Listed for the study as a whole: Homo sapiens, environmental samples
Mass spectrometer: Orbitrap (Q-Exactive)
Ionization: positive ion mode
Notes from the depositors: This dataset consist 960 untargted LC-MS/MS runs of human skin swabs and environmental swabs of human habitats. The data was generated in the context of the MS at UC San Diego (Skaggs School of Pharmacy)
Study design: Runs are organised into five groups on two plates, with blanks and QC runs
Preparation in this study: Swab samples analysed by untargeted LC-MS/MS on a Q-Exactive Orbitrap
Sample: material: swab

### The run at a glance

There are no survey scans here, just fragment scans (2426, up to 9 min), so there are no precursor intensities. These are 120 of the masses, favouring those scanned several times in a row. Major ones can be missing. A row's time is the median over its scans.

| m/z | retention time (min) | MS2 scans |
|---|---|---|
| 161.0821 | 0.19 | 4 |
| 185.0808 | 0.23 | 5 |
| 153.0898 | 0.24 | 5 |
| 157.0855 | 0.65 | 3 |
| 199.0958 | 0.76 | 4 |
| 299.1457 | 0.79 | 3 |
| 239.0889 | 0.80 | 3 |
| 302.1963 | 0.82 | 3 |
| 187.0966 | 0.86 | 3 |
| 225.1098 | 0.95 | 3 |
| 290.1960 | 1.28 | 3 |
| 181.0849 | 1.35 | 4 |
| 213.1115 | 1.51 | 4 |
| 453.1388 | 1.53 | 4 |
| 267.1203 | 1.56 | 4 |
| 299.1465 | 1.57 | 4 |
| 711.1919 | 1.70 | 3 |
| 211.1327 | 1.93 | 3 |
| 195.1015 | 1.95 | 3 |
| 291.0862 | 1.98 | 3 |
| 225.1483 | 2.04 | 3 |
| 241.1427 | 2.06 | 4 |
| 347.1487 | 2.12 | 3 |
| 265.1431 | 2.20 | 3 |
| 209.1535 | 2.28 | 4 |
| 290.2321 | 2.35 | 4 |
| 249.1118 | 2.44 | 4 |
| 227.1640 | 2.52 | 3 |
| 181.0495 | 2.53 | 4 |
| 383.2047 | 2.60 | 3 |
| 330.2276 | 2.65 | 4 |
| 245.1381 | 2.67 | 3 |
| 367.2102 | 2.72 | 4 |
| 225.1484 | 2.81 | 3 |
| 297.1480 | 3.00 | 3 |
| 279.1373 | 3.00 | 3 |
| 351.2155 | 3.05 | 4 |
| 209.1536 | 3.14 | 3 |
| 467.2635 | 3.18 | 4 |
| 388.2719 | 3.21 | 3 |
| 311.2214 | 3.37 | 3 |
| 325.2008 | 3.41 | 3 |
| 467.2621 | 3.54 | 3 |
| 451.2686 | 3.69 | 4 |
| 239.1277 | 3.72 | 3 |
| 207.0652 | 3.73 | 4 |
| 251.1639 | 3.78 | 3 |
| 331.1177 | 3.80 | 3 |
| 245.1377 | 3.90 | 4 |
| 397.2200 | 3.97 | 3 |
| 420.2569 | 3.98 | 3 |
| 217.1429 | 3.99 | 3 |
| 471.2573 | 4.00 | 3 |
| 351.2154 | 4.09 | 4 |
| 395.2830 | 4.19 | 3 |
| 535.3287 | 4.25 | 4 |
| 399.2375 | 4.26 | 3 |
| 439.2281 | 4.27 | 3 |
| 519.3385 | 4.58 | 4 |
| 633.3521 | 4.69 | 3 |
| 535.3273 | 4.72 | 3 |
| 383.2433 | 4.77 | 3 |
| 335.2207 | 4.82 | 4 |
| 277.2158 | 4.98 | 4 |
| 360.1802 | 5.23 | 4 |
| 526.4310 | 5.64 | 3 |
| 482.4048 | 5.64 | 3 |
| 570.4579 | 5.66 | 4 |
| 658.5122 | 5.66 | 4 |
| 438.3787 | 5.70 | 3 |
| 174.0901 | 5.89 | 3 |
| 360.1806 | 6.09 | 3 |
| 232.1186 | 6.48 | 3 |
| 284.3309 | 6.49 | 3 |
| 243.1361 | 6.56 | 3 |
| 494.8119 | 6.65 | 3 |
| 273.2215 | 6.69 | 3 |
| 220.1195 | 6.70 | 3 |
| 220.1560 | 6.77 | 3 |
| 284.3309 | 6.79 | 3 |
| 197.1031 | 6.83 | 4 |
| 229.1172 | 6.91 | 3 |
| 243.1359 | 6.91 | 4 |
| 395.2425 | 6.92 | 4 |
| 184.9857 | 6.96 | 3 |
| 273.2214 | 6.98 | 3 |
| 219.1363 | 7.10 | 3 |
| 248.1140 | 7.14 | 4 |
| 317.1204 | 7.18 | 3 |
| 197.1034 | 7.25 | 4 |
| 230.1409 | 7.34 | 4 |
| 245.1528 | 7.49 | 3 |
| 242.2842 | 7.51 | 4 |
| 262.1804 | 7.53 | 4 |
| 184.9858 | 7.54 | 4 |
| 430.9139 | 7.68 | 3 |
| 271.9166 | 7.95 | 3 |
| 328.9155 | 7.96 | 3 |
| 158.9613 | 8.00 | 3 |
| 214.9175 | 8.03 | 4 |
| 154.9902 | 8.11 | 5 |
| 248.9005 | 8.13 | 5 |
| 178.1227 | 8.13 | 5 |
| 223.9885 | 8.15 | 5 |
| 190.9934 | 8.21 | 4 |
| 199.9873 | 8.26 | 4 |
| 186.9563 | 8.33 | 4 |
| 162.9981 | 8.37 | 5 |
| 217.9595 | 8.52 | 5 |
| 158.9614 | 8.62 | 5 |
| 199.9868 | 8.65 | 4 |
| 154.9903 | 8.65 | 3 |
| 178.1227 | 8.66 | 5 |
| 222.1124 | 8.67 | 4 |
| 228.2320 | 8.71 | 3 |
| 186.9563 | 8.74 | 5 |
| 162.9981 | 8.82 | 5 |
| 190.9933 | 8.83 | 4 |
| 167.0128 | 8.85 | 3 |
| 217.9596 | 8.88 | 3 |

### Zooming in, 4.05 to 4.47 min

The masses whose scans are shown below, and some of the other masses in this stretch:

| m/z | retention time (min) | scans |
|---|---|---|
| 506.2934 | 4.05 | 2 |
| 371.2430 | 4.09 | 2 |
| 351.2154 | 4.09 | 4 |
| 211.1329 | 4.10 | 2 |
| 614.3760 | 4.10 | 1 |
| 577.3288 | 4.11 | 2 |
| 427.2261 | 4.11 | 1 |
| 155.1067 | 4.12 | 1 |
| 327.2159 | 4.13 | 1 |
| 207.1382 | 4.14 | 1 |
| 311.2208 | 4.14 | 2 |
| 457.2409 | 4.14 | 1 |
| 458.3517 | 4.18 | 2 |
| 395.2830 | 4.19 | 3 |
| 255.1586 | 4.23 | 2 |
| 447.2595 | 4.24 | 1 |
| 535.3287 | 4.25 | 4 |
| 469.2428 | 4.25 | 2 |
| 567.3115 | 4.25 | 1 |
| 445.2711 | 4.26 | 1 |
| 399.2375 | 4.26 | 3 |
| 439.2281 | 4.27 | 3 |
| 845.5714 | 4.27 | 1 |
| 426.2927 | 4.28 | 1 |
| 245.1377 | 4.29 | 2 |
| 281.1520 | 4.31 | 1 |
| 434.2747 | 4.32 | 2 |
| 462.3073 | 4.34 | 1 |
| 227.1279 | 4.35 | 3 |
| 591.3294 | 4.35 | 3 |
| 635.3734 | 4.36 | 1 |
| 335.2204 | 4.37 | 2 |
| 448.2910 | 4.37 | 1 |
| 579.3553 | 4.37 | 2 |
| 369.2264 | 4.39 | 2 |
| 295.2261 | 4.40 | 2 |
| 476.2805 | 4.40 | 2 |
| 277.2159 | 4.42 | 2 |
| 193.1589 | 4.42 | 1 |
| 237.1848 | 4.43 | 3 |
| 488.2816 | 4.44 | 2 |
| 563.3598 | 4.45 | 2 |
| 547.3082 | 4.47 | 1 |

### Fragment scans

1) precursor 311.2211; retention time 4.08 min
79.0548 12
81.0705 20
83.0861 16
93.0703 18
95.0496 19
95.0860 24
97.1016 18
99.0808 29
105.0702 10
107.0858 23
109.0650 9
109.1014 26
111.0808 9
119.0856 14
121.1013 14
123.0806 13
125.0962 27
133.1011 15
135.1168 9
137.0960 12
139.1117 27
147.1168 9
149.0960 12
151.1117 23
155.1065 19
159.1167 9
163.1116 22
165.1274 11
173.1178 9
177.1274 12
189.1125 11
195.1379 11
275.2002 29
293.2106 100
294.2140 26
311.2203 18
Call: Composition C18H31O4+; not identified further.
Fragment ions:
  311.2203 precursor
  293.2106 C18H29O3+ loss of H2O
  275.2002 C18H27O2+ loss of 2 H2O
  195.1379 C12H19O2+ loss of C6H12O2
  189.1125 C9H17O4+ loss of C9H14
  177.1274 C12H17O+ loss of C6H14O3
  173.1178 C9H17O3+ loss of C9H14O
  165.1274 C11H17O+ loss of C7H14O3
  163.1116 C11H15O+ loss of C7H16O3
  159.1167 C12H15+
  155.1065 C9H15O2+ loss of C9H16O2
  151.1117 C10H15O+ loss of C8H16O3
  149.0960 C10H13O+ loss of C8H18O3
  147.1168 C11H15+ loss of C7H16O4
  139.1117 C9H15O+ loss of C9H16O3
  137.0960 C9H13O+ loss of C9H18O3
  135.1168 C10H15+ loss of C8H16O4
  133.1011 C10H13+ loss of C8H18O4
  121.1013 C9H13+ loss of C9H18O4
  119.0856 C9H11+ loss of C9H20O4
  111.0808 C7H11O+
  109.1014 C8H13+
  109.0650 C7H9O+
  107.0858 C8H11+
  105.0702 C8H9+
  99.0808 C6H11O+
  97.1016 C7H13+
  95.0860 C7H11+
  95.0496 C6H7O+
  93.0703 C7H9+
  83.0861 C6H11+
  81.0705 C6H9+
  79.0548 C6H7+

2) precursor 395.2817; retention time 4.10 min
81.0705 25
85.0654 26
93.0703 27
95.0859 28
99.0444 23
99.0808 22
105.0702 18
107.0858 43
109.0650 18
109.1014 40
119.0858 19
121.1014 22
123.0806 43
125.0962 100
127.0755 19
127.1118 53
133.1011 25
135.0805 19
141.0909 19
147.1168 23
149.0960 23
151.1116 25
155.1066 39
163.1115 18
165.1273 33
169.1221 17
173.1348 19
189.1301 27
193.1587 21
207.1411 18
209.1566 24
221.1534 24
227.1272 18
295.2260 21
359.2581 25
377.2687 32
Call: Tentative formulas, best first: C22H40N2O2P+, score 0.12; C20H43O5S+, score 0.11. Low-mass fragments fit 155.1066 C9H15O2+, 151.1116 C10H15O+, 149.0960 C10H13O+, 147.1168 C11H15+, 141.0909 C8H13O2+, 133.1011 C10H13+, 127.1118 C8H15O+, 127.0755 C7H11O2+, 121.1014 C9H13+, 119.0858 C9H11+, 109.1014 C8H13+, 109.0650 C7H9O+, 107.0858 C8H11+, 105.0702 C8H9+, 99.0808 C6H11O+, 99.0444 C5H7O2+, 95.0859 C7H11+, 93.0703 C7H9+, 85.0654 C5H9O+, 81.0705 C6H9+.

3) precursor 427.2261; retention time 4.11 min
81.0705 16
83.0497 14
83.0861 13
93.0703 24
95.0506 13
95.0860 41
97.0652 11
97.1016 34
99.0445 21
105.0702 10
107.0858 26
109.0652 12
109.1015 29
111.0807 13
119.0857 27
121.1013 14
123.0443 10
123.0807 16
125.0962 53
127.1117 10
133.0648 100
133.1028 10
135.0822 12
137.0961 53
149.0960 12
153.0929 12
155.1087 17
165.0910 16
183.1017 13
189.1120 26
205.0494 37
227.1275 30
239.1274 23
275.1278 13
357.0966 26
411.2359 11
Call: Low-mass fragments fit 149.0960 C10H13O+, 137.0961 C9H13O+, 127.1117 C8H15O+, 123.0443 C7H7O2+, 121.1013 C9H13+, 119.0857 C9H11+, 111.0807 C7H11O+, 109.1015 C8H13+, 109.0652 C7H9O+, 107.0858 C8H11+, 105.0702 C8H9+, 99.0445 C5H7O2+, 97.1016 C7H13+, 97.0652 C6H9O+, 95.0860 C7H11+, 93.0703 C7H9+, 83.0861 C6H11+, 83.0497 C5H7O+, 81.0705 C6H9+.

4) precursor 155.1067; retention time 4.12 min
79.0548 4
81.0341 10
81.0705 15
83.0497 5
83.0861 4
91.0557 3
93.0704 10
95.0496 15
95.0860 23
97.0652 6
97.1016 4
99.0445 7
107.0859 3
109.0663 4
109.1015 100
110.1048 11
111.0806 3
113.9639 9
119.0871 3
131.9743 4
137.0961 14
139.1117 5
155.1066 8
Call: Composition C9H15O2+; not identified further.
Fragment ions:
  155.1066 precursor
  137.0961 C9H13O+ loss of H2O
  109.1015 C8H13+ loss of CH2O2
  99.0445 C5H7O2+ loss of C4H8
  97.1016 C7H13+ loss of C2H2O2
  97.0652 C6H9O+ loss of C3H6O
  95.0860 C7H11+ loss of C2H4O2
  95.0496 C6H7O+ loss of C3H8O
  93.0704 C7H9+ loss of C2H6O2
  83.0497 C5H7O+ loss of C4H8O
  81.0705 C6H9+ loss of C3H6O2
  81.0341 C5H5O+ loss of C4H10O

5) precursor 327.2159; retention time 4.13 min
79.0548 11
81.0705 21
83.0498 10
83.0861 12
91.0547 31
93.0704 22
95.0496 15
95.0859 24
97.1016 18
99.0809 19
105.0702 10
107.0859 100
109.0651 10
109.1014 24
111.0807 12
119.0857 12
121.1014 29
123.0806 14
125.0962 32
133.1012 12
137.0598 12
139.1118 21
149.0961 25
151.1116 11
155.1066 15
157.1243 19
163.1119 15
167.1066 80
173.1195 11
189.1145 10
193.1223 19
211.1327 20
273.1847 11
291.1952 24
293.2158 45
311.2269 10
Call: Ion C18H31O5+, likely [M+H]+ of C18H30O5; structure open.
Fragment ions:
  291.1952 C18H27O3+ loss of 2 H2O
  273.1847 C18H25O2+ loss of 3 H2O
  211.1327 C12H19O3+ loss of C6H12O2
  193.1223 C12H17O2+ loss of C6H14O3
  167.1066 C10H15O2+ loss of C8H16O3
  163.1119 C11H15O+ loss of C7H16O4
  155.1066 C9H15O2+ loss of C9H16O3
  151.1116 C10H15O+ loss of C8H16O4
  149.0961 C10H13O+ loss of C8H18O4
  139.1118 C9H15O+ loss of C9H16O4
  137.0598 C8H9O2+ loss of C10H22O3
  133.1012 C10H13+ loss of C8H18O5
  121.1014 C9H13+
  119.0857 C9H11+
  111.0807 C7H11O+
  109.1014 C8H13+
  109.0651 C7H9O+
  107.0859 C8H11+
  105.0702 C8H9+
  99.0809 C6H11O+
  97.1016 C7H13+
  95.0859 C7H11+
  95.0496 C6H7O+
  93.0704 C7H9+
  91.0547 C7H7+
  83.0861 C6H11+
  83.0498 C5H7O+
  81.0705 C6H9+
  79.0548 C6H7+

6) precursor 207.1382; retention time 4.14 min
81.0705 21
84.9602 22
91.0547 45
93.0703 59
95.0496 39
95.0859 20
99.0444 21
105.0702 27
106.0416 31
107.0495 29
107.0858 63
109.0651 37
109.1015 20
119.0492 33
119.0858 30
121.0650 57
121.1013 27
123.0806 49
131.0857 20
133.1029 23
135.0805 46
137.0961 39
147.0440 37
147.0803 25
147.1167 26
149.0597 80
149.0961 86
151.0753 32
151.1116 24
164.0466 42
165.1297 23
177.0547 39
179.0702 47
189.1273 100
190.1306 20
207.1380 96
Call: Composition C13H19O2+; not identified further.
Fragment ions:
  207.1380 precursor
  189.1273 C13H17O+ loss of H2O
  151.1116 C10H15O+ loss of C3H4O
  151.0753 C9H11O2+ loss of C4H8
  149.0961 C10H13O+ loss of C3H6O
  149.0597 C9H9O2+ loss of C4H10
  147.1167 C11H15+ loss of C2H4O2
  147.0803 C10H11O+ loss of C3H8O
  137.0961 C9H13O+ loss of C4H6O
  131.0857 C10H11+ loss of C3H8O2
  121.1013 C9H13+ loss of C4H6O2
  121.0650 C8H9O+ loss of C5H10O
  119.0858 C9H11+ loss of C4H8O2
  119.0492 C8H7O+ loss of C5H12O
  109.1015 C8H13+ loss of C5H6O2
  109.0651 C7H9O+ loss of C6H10O
  107.0858 C8H11+ loss of C5H8O2
  107.0495 C7H7O+ loss of C6H12O
  106.0416 C7H6O+•
  105.0702 C8H9+ loss of C5H10O2
  99.0444 C5H7O2+ loss of C8H12
  95.0859 C7H11+ loss of C6H8O2
  95.0496 C6H7O+ loss of C7H12O
  93.0703 C7H9+ loss of C6H10O2
  91.0547 C7H7+ loss of C6H12O2
  81.0705 C6H9+ loss of C7H10O2

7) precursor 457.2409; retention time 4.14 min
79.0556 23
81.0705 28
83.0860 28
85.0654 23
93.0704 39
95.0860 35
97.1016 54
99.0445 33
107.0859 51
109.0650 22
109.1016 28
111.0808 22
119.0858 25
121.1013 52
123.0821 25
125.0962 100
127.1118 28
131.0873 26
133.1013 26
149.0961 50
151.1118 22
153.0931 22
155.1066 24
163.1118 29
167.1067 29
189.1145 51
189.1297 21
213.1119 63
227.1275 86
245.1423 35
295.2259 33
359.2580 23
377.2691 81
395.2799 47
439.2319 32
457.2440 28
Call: Tentative formulas, best first: C23H37O9+, score 0.54. Top candidate: [M+H]+ of C23H36O9. If C23H37O9+: assigned product ions: 439.2319 C23H35O8+, 295.2259 C18H31O3+, 227.1275 C12H19O4+, 213.1119 C11H17O4+, 167.1067 C10H15O2+, 163.1118 C11H15O+, 155.1066 C9H15O2+, 151.1118 C10H15O+, 149.0961 C10H13O+, 133.1013 C10H13+, 127.1118 C8H15O+, 121.1013 C9H13+, 119.0858 C9H11+, 111.0808 C7H11O+, 109.1016 C8H13+, 109.0650 C7H9O+, 107.0859 C8H11+, 99.0445 C5H7O2+, 97.1016 C7H13+, 95.0860 C7H11+, 93.0704 C7H9+, 85.0654 C5H9O+, 83.0860 C6H11+, 81.0705 C6H9+. Neutral losses: H2O to 439.2319.

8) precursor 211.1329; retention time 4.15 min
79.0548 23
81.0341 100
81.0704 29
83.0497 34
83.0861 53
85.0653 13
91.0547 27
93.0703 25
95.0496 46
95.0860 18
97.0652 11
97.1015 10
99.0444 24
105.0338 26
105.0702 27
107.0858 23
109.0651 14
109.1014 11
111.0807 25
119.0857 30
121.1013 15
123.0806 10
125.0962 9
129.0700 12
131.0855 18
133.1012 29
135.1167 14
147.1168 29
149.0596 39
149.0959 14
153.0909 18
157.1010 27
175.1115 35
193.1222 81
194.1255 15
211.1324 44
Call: Composition C12H19O3+; not identified further.
Fragment ions:
  211.1324 precursor
  193.1222 C12H17O2+ loss of H2O
  175.1115 C12H15O+ loss of 2 H2O
  157.1010 C12H13+ loss of 3 H2O
  153.0909 C9H13O2+ loss of C3H6O
  149.0959 C10H13O+ loss of C2H6O2
  149.0596 C9H9O2+
  147.1168 C11H15+ loss of CH2O2 + H2O
  135.1167 C10H15+ loss of C2H4O3
  133.1012 C10H13+ loss of C2H6O3
  131.0855 C10H11+
  129.0700 C10H9+
  121.1013 C9H13+ loss of C3H6O3
  119.0857 C9H11+ loss of C3H8O3
  111.0807 C7H11O+ loss of C5H8O2
  109.1014 C8H13+ loss of C4H6O3
  109.0651 C7H9O+ loss of C5H10O2
  107.0858 C8H11+ loss of C4H8O3
  105.0702 C8H9+ loss of C4H10O3
  105.0338 C7H5O+
  99.0444 C5H7O2+ loss of C7H12O
  97.1015 C7H13+ loss of C5H6O3
  97.0652 C6H9O+ loss of C6H10O2
  95.0860 C7H11+ loss of C5H8O3
  95.0496 C6H7O+ loss of C6H12O2
  93.0703 C7H9+ loss of C5H10O3
  91.0547 C7H7+ loss of C5H12O3
  85.0653 C5H9O+ loss of C7H10O2
  83.0861 C6H11+ loss of C6H8O3
  83.0497 C5H7O+ loss of C7H12O2
  81.0704 C6H9+ loss of C6H10O3
  81.0341 C5H5O+ loss of C7H14O2
  79.0548 C6H7+ loss of C6H12O3

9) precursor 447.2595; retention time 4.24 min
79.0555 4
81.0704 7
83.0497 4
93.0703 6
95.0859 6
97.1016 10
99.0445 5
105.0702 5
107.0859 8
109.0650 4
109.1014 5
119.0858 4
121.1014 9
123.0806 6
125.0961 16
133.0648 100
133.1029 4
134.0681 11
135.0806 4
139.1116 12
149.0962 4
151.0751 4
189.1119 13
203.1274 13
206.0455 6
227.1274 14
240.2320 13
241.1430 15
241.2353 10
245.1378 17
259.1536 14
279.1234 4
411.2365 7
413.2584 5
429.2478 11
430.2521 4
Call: Ion formula probably C22H39O9+.
Fragment ions:
  429.2478 C22H37O8+ loss of H2O
  411.2365 C22H35O7+ loss of 2 H2O
  259.1536 C13H23O5+ loss of C9H16O4
  245.1378 C12H21O5+
  241.1430 C13H21O4+
  227.1274 C12H19O4+
  203.1274 C10H19O4+
  189.1119 C9H17O4+
  149.0962 C10H13O+
  139.1116 C9H15O+
  133.0648 C9H9O+
  121.1014 C9H13+
  119.0858 C9H11+
  109.1014 C8H13+
  109.0650 C7H9O+
  107.0859 C8H11+
  105.0702 C8H9+
  99.0445 C5H7O2+
  97.1016 C7H13+
  95.0859 C7H11+
  93.0703 C7H9+
  81.0704 C6H9+

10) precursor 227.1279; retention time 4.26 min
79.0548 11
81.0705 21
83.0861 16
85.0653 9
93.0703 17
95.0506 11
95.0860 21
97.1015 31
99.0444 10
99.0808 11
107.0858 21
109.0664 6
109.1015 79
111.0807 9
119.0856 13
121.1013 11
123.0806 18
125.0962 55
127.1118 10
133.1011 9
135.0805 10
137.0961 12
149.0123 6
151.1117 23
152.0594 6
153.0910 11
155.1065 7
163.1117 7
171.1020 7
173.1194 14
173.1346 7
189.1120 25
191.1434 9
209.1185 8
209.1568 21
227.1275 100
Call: Composition C12H19O4+; not identified further.
Fragment ions:
  227.1275 precursor
  189.1120 C9H17O4+ loss of C3H2
  171.1020 C9H15O3+ loss of C3H4O
  163.1117 C11H15O+ loss of CH2O2 + H2O
  155.1065 C9H15O2+ loss of C3H4O2
  153.0910 C9H13O2+ loss of C3H6O2
  151.1117 C10H15O+ loss of C2H4O3
  137.0961 C9H13O+ loss of C3H6O3
  133.1011 C10H13+ loss of C2H6O4
  127.1118 C8H15O+ loss of C4H4O3
  121.1013 C9H13+ loss of C3H6O4
  119.0856 C9H11+ loss of C3H8O4
  111.0807 C7H11O+ loss of C5H8O3
  109.1015 C8H13+ loss of C4H6O4
  107.0858 C8H11+ loss of C4H8O4
  99.0808 C6H11O+ loss of C6H8O3
  99.0444 C5H7O2+ loss of C7H12O2
  97.1015 C7H13+ loss of C5H6O4
  95.0860 C7H11+ loss of C5H8O4
  93.0703 C7H9+ loss of C5H10O4
  85.0653 C5H9O+ loss of C7H10O3
  83.0861 C6H11+ loss of C6H8O4
  81.0705 C6H9+ loss of C6H10O4
  79.0548 C6H7+ loss of C6H12O4

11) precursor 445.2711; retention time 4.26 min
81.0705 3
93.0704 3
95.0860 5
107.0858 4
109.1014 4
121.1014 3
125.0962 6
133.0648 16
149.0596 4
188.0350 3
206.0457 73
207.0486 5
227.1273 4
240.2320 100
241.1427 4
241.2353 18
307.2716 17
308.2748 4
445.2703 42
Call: Likely CCCCCCCCCCCC(=O)NCCC[N+](C)(C)CC(O)CS(=O)(=O)[O-] or a close isomer (C20H42N2O5S, [M+Na]+).
Fragment ions:
  445.2703 precursor
  307.2716 C17H36N2NaO+ loss of C3H6O4S
  240.2320 C15H30NO+
  227.1273 C12H19O4+
  133.0648 C9H9O+
  95.0860 C7H11+

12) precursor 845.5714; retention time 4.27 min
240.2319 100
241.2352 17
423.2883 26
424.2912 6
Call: Elutes with scan 11, and together they fit one molecule, C20H42N2O5S, as [M+Na]+ there and [2M+H]+ here. The ion is then C40H85N4O10S2+.
Fragment ions:
  240.2319 C15H30NO+

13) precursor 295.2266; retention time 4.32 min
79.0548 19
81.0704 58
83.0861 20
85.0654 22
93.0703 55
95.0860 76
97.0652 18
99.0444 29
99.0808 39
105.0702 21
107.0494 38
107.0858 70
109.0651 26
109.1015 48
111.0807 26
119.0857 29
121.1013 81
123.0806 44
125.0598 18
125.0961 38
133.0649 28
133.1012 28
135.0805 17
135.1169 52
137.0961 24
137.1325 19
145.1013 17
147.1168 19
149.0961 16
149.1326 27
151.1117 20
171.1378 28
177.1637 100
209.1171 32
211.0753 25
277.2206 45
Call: Composition C18H31O3+; not identified further.
Fragment ions:
  209.1171 C12H17O3+ loss of C6H14
  177.1637 C13H21+ loss of C5H10O3
  171.1378 C10H19O2+ loss of C8H12O
  151.1117 C10H15O+ loss of C8H16O2
  149.1326 C11H17+ loss of C7H14O3
  149.0961 C10H13O+ loss of C8H18O2
  147.1168 C11H15+ loss of C7H16O3
  145.1013 C11H13+
  137.1325 C10H17+ loss of C8H14O3
  137.0961 C9H13O+ loss of C9H18O2
  135.1169 C10H15+ loss of C8H16O3
  133.1012 C10H13+ loss of C8H18O3
  133.0649 C9H9O+
  125.0598 C7H9O2+ loss of C11H22O
  121.1013 C9H13+ loss of C9H18O3
  119.0857 C9H11+ loss of C9H20O3
  111.0807 C7H11O+ loss of C11H20O2
  109.1015 C8H13+ loss of C10H18O3
  109.0651 C7H9O+ loss of C11H22O2
  107.0858 C8H11+ loss of C10H20O3
  107.0494 C7H7O+ loss of C11H24O2
  105.0702 C8H9+ loss of C10H22O3
  99.0808 C6H11O+ loss of C12H20O2
  99.0444 C5H7O2+ loss of C13H24O
  97.0652 C6H9O+ loss of C12H22O2
  95.0860 C7H11+
  93.0703 C7H9+
  85.0654 C5H9O+
  83.0861 C6H11+
  81.0704 C6H9+
  79.0548 C6H7+

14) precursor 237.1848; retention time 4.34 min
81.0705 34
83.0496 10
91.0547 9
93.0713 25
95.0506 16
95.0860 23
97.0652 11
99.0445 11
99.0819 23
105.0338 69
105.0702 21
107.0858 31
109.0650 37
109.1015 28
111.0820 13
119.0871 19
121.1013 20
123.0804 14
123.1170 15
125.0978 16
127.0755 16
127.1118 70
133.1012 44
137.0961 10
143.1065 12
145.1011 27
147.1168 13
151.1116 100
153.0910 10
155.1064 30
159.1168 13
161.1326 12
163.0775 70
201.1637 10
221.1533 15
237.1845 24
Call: Ion C15H25O2+, likely [M+H]+ of C15H24O2; structure open.
Fragment ions:
  237.1845 precursor
  221.1533 C14H21O2+ loss of CH4
  201.1637 C15H21+ loss of 2 H2O
  161.1326 C12H17+ loss of C3H8O2
  159.1168 C12H15+
  155.1064 C9H15O2+ loss of C6H10
  153.0910 C9H13O2+ loss of C6H12
  151.1116 C10H15O+ loss of C5H10O
  147.1168 C11H15+ loss of C4H10O2
  143.1065 C8H15O2+ loss of C7H10
  137.0961 C9H13O+ loss of C6H12O
  133.1012 C10H13+ loss of C5H12O2
  127.1118 C8H15O+ loss of C7H10O
  127.0755 C7H11O2+ loss of C8H14
  123.1170 C9H15+ loss of C6H10O2
  121.1013 C9H13+ loss of C6H12O2
  109.1015 C8H13+ loss of C7H12O2
  109.0650 C7H9O+ loss of C8H16O
  107.0858 C8H11+ loss of C7H14O2
  105.0702 C8H9+ loss of C7H16O2
  105.0338 C7H5O+
  99.0445 C5H7O2+ loss of C10H18
  97.0652 C6H9O+ loss of C9H16O
  95.0860 C7H11+ loss of C8H14O2
  91.0547 C7H7+ loss of C8H18O2
  83.0496 C5H7O+ loss of C10H18O
  81.0705 C6H9+ loss of C9H16O2

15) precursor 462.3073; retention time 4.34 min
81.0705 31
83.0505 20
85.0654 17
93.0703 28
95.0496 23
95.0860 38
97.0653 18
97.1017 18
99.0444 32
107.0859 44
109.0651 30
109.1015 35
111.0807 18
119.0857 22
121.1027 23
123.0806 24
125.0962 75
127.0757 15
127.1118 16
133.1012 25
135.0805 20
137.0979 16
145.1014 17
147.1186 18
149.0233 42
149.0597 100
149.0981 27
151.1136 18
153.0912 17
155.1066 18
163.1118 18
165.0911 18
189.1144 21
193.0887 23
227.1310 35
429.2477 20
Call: Low-mass fragments fit 163.1118 C11H15O+, 155.1066 C9H15O2+, 145.1014 C11H13+, 133.1012 C10H13+, 127.1118 C8H15O+, 127.0757 C7H11O2+, 119.0857 C9H11+, 111.0807 C7H11O+, 109.1015 C8H13+, 109.0651 C7H9O+, 107.0859 C8H11+, 99.0444 C5H7O2+, 97.1017 C7H13+, 97.0653 C6H9O+, 95.0860 C7H11+, 95.0496 C6H7O+, 93.0703 C7H9+, 85.0654 C5H9O+, 81.0705 C6H9+.

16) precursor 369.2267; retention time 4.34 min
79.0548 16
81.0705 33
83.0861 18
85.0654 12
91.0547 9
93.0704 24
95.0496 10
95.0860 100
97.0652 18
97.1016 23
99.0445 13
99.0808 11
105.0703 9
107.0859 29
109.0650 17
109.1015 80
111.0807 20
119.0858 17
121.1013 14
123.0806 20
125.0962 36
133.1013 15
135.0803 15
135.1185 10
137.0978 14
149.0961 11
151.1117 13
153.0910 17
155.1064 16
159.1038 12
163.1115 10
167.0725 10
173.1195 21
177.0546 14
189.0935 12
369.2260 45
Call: Composition C20H33O6+; not identified further. Another ion of the same compound would help confirm this.
Fragment ions:
  369.2260 precursor
  177.0546 C10H9O3+
  163.1115 C11H15O+
  155.1064 C9H15O2+
  153.0910 C9H13O2+
  151.1117 C10H15O+
  149.0961 C10H13O+
  133.1013 C10H13+
  121.1013 C9H13+
  119.0858 C9H11+
  111.0807 C7H11O+
  109.1015 C8H13+
  109.0650 C7H9O+
  107.0859 C8H11+
  105.0703 C8H9+
  99.0808 C6H11O+
  99.0445 C5H7O2+
  97.1016 C7H13+
  97.0652 C6H9O+
  95.0860 C7H11+
  95.0496 C6H7O+
  93.0704 C7H9+
  91.0547 C7H7+
  85.0654 C5H9O+
  83.0861 C6H11+
  81.0705 C6H9+
  79.0548 C6H7+

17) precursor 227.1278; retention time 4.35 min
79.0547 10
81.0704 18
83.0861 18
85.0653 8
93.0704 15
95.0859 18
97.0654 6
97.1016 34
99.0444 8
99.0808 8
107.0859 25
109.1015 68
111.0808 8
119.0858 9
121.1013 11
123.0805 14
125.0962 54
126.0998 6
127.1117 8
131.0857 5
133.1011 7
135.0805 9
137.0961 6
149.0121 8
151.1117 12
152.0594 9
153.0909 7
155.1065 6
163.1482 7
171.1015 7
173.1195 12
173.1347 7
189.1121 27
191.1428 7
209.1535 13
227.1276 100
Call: Composition C12H19O4+; not identified further.
Fragment ions:
  227.1276 precursor
  189.1121 C9H17O4+ loss of C3H2
  171.1015 C9H15O3+ loss of C3H4O
  155.1065 C9H15O2+ loss of C3H4O2
  153.0909 C9H13O2+ loss of C3H6O2
  151.1117 C10H15O+ loss of C2H4O3
  137.0961 C9H13O+ loss of C3H6O3
  133.1011 C10H13+ loss of C2H6O4
  131.0857 C10H11+
  127.1117 C8H15O+ loss of C4H4O3
  121.1013 C9H13+ loss of C3H6O4
  119.0858 C9H11+ loss of C3H8O4
  111.0808 C7H11O+ loss of C5H8O3
  109.1015 C8H13+ loss of C4H6O4
  107.0859 C8H11+ loss of C4H8O4
  99.0808 C6H11O+ loss of C6H8O3
  99.0444 C5H7O2+ loss of C7H12O2
  97.1016 C7H13+ loss of C5H6O4
  97.0654 C6H9O+ loss of C6H10O3
  95.0859 C7H11+ loss of C5H8O4
  93.0704 C7H9+ loss of C5H10O4
  85.0653 C5H9O+ loss of C7H10O3
  83.0861 C6H11+ loss of C6H8O4
  81.0704 C6H9+ loss of C6H10O4
  79.0547 C6H7+ loss of C6H12O4

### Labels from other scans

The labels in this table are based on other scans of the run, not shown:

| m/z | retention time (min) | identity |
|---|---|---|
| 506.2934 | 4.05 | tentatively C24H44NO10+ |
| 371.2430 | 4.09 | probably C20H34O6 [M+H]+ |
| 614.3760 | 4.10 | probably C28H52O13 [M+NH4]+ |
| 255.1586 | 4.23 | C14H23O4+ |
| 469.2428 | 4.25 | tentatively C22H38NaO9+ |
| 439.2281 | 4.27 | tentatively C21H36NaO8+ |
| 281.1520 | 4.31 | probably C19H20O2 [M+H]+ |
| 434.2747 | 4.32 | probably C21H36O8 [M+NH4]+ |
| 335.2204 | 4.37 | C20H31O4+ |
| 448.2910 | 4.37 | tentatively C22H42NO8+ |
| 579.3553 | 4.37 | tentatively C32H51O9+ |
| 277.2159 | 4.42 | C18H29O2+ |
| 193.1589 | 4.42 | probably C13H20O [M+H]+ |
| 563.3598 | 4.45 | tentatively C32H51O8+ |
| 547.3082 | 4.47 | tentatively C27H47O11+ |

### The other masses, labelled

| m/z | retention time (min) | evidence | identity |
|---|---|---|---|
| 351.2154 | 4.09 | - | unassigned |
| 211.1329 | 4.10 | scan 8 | C12H19O3+ |
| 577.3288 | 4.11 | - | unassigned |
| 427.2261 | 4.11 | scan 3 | unassigned |
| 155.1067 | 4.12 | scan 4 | C9H15O2+ |
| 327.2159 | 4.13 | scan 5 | probably C18H30O5 [M+H]+ |
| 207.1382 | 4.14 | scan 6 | C13H19O2+ |
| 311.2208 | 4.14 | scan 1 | C18H31O4+ |
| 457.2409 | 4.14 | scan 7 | unassigned |
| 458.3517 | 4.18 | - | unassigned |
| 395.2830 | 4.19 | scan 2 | unassigned |
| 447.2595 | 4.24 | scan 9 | tentatively C22H39O9+ |
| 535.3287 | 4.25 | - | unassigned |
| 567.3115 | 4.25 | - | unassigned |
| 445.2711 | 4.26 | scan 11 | likely CCCCCCCCCCCC(=O)NCCC[N+](C)(C)CC(O)CS(=O)(=O)[O-] or an isomer, C20H42N2O5S [M+Na]+, usually a lab contaminant |
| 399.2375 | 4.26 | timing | probably [M+H-H2O]+ of the molecule that gives 434.2747 (C21H36O8) |
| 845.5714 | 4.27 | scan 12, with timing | probably [2M+H]+ of the molecule that gives 445.2711 (C20H42N2O5S), usually a lab contaminant |
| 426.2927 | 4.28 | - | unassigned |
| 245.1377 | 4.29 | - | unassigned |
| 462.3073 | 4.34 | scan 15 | unassigned |
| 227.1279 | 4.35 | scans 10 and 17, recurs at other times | C12H19O4+ (perhaps background, or a peak's tail) |
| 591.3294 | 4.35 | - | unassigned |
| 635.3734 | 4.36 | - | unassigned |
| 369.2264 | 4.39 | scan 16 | probably C20H33O6+ |
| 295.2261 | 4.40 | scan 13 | C18H31O3+ |
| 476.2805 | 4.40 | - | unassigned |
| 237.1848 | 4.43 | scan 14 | probably C15H24O2 [M+H]+ |
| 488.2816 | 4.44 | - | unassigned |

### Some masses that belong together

- At 4.26 min, 2 masses probably come from one molecule, likely CCCCCCCCCCCC(=O)NCCC[N+](C)(C)CC(O)CS(=O)(=O)[O-] or an isomer (C20H42N2O5S), usually a lab contaminant: 445.2711 [M+Na]+ and 845.5714 [2M+H]+.
- At 4.32 min, 2 masses probably come from one molecule, C21H36O8: 434.2747 [M+NH4]+ and 399.2375 [M+H-H2O]+.